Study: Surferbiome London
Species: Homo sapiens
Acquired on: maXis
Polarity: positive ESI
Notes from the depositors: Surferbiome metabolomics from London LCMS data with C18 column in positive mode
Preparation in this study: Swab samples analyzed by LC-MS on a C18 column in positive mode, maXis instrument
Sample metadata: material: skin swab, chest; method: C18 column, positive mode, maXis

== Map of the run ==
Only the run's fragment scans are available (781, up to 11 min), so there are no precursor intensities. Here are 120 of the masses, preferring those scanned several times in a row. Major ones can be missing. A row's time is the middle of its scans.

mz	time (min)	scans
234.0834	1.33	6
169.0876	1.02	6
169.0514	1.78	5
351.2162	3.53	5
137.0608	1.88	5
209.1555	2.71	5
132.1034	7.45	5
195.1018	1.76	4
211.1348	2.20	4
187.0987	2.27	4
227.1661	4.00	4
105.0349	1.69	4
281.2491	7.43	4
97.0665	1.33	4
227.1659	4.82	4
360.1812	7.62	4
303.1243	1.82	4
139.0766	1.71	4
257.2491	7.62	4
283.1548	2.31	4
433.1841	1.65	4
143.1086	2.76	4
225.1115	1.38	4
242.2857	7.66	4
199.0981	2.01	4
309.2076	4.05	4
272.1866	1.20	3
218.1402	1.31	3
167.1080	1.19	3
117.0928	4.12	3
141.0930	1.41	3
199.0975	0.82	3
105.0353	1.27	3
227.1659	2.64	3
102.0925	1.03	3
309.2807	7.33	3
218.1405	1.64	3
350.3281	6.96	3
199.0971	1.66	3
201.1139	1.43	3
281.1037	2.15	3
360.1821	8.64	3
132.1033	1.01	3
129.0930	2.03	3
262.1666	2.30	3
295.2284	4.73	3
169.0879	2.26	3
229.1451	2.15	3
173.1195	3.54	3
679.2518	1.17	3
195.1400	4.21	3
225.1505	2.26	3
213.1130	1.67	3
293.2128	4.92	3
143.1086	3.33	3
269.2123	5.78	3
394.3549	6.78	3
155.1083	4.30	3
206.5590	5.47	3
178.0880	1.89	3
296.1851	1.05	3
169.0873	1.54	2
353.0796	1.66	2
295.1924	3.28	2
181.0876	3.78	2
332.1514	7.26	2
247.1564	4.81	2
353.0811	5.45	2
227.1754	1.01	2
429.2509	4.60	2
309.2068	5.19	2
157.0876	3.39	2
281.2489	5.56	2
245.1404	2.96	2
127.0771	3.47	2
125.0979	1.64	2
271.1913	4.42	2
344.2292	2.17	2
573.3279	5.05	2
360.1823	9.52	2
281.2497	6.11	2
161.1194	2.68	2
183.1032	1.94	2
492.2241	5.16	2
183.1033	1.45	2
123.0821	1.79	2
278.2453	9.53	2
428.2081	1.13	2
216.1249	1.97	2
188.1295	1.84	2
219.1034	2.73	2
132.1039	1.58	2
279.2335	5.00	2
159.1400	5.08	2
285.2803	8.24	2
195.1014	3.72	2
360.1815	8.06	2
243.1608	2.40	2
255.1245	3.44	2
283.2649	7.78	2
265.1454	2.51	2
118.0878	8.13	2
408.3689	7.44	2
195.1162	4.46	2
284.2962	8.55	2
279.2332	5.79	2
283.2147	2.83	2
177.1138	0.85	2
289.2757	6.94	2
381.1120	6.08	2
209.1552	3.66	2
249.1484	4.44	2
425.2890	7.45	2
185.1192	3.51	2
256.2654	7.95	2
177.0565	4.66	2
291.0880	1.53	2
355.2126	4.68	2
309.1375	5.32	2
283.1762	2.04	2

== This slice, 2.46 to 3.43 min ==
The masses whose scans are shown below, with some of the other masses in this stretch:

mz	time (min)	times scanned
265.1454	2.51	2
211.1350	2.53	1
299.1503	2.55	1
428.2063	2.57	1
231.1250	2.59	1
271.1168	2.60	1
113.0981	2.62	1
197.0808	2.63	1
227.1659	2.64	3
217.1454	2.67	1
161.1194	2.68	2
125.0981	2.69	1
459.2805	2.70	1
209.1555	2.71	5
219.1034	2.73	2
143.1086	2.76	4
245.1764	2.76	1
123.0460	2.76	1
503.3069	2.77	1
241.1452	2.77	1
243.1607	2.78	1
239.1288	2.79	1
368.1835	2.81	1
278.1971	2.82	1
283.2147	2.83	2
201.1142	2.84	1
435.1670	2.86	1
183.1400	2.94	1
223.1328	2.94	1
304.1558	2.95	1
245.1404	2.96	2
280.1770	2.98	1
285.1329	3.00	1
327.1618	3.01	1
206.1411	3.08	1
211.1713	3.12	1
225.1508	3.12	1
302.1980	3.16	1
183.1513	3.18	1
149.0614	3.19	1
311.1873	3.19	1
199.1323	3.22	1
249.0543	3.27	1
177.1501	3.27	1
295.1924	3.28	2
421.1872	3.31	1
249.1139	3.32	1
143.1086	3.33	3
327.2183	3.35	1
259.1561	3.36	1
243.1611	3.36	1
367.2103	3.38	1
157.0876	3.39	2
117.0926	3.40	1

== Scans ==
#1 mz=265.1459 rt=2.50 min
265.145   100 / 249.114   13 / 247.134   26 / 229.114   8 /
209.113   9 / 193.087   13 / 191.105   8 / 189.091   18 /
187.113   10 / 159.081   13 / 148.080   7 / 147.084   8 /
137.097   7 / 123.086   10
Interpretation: Precursor loses H2O to 247.134.

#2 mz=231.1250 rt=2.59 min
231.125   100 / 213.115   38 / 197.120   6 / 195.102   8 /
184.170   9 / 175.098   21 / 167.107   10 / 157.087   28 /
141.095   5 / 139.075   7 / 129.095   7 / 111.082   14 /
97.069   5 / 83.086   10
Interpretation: Precursor loses CH2O2 + H2O to 167.107. Fragments with one fitting formula: 167.107 C10H15O2+, 83.086 C6H11+.

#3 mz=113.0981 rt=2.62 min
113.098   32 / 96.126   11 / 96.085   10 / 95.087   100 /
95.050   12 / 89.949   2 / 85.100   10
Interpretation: Precursor loses H2O to 95.087.

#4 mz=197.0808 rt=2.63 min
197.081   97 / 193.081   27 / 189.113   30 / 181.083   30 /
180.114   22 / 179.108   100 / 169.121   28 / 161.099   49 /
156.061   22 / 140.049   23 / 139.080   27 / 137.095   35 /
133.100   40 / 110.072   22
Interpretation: Tentative composition C10H13O4+. Much of the strong signal is not assigned to this ion.

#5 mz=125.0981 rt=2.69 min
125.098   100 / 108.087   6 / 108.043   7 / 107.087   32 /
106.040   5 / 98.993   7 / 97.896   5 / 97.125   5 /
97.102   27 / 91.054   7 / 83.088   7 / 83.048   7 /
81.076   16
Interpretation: Precursor loses H2O to 107.087, CO to 97.102, C2H2O to 83.088.

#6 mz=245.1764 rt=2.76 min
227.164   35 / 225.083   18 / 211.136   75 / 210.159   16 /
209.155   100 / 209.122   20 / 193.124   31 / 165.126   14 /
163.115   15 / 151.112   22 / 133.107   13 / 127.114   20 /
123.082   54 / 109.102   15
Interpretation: Tentative composition C13H25O4+. Another ion of the same compound would help confirm this. Much of the strong signal is not assigned to this ion.

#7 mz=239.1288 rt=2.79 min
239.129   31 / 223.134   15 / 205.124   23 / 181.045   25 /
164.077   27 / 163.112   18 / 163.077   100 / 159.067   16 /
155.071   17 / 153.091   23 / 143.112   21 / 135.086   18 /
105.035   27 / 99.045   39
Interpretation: Tentative composition C13H19O4+. A better scan would help confirm this. Much of the strong signal is not assigned to this ion.

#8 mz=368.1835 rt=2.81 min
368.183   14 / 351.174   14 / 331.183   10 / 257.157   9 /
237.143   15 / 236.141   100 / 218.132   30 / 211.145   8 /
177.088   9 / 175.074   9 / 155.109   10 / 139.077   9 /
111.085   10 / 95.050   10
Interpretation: Precursor loses C5H8O4 to 236.141.

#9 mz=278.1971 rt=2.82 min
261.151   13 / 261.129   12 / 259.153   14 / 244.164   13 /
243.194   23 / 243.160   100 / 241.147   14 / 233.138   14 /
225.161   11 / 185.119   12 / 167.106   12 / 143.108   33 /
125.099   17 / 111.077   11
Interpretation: Precursor loses C2H7N to 233.138.

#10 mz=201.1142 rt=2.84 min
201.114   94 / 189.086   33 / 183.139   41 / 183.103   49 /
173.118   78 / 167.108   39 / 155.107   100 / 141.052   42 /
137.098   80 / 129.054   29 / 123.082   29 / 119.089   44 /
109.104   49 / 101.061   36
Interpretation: Precursor loses H2O to 183.103, CO to 173.118, CH2O2 to 155.107, CH2O2 + H2O to 137.098.

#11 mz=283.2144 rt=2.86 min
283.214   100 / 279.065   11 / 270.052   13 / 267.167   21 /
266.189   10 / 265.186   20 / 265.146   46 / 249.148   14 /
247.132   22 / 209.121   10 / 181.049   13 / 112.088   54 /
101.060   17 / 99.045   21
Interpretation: Not annotated.

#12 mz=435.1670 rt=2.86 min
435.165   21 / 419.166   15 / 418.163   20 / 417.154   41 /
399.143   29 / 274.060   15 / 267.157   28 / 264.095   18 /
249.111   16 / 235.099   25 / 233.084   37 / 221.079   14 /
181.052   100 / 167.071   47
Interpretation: Tentative composition C22H27O9+. A better scan would help confirm this.

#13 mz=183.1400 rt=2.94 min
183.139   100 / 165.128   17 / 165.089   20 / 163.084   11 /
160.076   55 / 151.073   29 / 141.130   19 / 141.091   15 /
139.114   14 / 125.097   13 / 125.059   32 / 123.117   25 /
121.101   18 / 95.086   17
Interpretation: Precursor loses H2O to 165.128.

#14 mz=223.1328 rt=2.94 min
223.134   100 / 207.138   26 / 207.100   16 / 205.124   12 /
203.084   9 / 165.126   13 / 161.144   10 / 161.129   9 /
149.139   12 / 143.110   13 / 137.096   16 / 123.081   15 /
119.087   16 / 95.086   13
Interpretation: Tentative composition C13H19O3+.

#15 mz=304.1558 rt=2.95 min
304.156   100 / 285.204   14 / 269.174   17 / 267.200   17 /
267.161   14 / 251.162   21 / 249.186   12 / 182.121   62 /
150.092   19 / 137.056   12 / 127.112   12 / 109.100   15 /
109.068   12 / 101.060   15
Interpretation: Fragments with one fitting formula: 109.100 C8H13+, 101.060 C5H9O2+.

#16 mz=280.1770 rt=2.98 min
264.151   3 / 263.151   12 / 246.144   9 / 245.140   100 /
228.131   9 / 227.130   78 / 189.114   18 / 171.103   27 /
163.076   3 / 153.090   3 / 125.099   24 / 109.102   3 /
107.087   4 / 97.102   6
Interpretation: Tentative composition C12H26NO6+. A better scan would help confirm this.

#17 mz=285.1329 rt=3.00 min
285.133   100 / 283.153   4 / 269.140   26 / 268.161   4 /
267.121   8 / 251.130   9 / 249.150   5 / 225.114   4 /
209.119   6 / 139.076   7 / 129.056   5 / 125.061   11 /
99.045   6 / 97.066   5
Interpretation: Precursor loses H2O to 267.121.

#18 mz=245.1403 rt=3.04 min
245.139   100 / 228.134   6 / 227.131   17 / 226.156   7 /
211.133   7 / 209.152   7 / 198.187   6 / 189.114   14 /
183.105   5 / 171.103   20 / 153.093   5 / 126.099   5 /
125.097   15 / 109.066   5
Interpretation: Not annotated.

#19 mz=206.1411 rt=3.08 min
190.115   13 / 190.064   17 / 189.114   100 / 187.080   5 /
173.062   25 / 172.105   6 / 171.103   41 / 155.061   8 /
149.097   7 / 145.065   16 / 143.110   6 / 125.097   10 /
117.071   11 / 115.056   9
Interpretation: Tentative composition C10H16N5+. A better scan would help confirm this.

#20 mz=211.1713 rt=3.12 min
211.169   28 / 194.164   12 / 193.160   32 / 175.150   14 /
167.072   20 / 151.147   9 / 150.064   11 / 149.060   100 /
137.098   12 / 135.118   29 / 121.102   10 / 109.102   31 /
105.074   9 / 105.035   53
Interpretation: Precursor loses H2O to 193.160, 2 H2O to 175.150.

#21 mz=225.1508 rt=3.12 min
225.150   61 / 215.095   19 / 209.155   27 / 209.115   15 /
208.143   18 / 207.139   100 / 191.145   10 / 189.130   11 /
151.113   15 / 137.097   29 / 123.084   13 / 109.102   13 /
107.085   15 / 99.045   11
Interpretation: Precursor loses H2O to 207.139. Fragments with one fitting formula: 109.102 C8H13+.

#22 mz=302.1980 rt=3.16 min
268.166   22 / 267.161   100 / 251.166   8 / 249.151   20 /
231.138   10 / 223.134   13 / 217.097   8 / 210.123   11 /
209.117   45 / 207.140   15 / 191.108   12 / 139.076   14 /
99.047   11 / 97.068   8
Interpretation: Tentative composition C15H28NO5+. A better scan would help confirm this.

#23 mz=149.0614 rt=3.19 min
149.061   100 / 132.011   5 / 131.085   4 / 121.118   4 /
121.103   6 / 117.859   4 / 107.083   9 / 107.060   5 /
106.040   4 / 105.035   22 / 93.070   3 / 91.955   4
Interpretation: Fragments with one fitting formula: 93.070 C7H9+.

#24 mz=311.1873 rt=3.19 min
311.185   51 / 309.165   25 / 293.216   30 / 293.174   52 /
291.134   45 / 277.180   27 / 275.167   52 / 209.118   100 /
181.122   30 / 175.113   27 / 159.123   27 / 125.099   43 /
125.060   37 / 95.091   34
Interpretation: Fragments with one fitting formula: 159.123 C6H15N4O+.

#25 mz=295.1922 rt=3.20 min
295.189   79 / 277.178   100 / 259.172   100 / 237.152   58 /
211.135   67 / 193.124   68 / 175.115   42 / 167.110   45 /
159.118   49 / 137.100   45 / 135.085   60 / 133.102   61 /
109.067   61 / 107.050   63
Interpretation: Tentative composition C17H27O4+. A better scan would help confirm this.

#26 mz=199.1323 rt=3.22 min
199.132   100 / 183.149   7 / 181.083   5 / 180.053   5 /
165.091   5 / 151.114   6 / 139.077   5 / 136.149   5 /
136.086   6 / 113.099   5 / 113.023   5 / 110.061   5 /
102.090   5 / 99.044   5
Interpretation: Tentative composition C11H19O3+. The call may need more than this one scan.

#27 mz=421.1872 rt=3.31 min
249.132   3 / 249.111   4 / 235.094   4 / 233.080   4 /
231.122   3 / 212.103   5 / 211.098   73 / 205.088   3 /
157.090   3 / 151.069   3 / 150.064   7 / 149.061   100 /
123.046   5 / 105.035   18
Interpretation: The ion is C22H29O8+. Another ion of the same compound would help confirm this. Much of the strong signal is not assigned to this ion.

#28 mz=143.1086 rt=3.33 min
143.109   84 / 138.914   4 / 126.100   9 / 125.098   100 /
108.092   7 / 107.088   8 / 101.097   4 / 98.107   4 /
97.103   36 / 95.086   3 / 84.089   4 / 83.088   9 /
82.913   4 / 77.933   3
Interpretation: Precursor loses H2O to 125.098, CH2O2 to 97.103.

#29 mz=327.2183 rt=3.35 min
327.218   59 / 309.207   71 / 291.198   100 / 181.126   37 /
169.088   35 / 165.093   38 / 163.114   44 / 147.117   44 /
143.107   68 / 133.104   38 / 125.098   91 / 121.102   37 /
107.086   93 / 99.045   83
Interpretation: Tentative composition C18H31O5+. A better scan would help confirm this.

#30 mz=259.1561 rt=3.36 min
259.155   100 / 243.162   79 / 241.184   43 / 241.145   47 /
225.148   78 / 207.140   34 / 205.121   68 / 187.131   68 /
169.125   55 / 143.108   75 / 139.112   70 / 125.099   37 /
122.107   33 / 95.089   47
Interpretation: Tentative composition C13H23O5+. A better scan would help confirm this. Much of the strong signal is not assigned to this ion.

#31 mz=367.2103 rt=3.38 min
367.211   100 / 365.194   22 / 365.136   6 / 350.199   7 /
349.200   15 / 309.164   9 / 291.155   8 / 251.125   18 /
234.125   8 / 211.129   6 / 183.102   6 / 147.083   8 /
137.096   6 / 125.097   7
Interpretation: Fragments with one fitting formula: 137.096 C9H13O+.

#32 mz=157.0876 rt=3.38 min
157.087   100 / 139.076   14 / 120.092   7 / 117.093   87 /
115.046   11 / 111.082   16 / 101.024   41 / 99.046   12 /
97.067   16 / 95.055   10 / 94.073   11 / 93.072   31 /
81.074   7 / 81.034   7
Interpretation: Precursor loses CH2O2 to 111.082, C4H8 to 101.024, C2H4O2 to 97.067, CH2O2 + H2O to 93.072.

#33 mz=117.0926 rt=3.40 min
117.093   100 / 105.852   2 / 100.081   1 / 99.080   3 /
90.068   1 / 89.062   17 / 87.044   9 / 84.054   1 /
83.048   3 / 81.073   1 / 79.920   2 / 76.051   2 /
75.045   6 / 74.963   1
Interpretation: Precursor loses C3H6 to 75.045. Fragments with one fitting formula: 87.044 C4H7O2+.

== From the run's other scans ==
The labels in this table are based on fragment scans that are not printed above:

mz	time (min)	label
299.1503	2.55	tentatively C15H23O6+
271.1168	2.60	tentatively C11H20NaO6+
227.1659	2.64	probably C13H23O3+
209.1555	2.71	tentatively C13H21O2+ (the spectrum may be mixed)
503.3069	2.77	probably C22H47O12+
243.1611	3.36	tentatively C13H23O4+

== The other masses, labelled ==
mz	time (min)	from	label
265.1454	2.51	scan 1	unassigned
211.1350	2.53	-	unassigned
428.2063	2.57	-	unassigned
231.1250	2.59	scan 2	unassigned
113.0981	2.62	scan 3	unassigned
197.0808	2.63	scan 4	tentatively C10H13O4+ (the spectrum may be mixed)
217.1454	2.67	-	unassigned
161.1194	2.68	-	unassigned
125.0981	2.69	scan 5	unassigned
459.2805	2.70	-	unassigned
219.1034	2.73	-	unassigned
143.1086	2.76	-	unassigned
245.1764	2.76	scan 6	tentatively C13H25O4+ (the spectrum may be mixed)
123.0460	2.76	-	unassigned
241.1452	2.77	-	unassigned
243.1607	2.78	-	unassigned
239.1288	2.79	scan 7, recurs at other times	tentatively C13H19O4+ (the spectrum may be mixed) (perhaps background, or a peak's tail)
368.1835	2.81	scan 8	unassigned
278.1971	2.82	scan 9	unassigned
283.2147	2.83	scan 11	unassigned
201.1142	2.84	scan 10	unassigned
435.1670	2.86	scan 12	tentatively C22H27O9+
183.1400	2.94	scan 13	unassigned
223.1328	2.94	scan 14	tentatively C13H19O3+
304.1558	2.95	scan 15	unassigned
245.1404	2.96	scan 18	unassigned
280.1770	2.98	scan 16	tentatively C12H26NO6+
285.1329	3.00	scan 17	unassigned
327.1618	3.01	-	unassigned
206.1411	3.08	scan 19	tentatively C10H16N5+
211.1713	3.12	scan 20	unassigned
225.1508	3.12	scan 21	unassigned
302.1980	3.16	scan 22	tentatively C15H28NO5+
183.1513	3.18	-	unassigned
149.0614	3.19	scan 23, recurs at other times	unassigned (perhaps background, or a peak's tail)
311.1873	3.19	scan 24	unassigned
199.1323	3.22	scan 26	tentatively C11H19O3+
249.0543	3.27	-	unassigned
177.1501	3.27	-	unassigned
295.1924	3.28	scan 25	tentatively C17H27O4+
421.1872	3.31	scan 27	probably C22H29O8+ (the spectrum may be mixed)
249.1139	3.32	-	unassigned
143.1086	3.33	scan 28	unassigned
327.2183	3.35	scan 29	tentatively C18H31O5+
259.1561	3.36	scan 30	tentatively C13H23O5+ (the spectrum may be mixed)
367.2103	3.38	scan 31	unassigned
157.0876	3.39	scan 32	unassigned
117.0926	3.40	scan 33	unassigned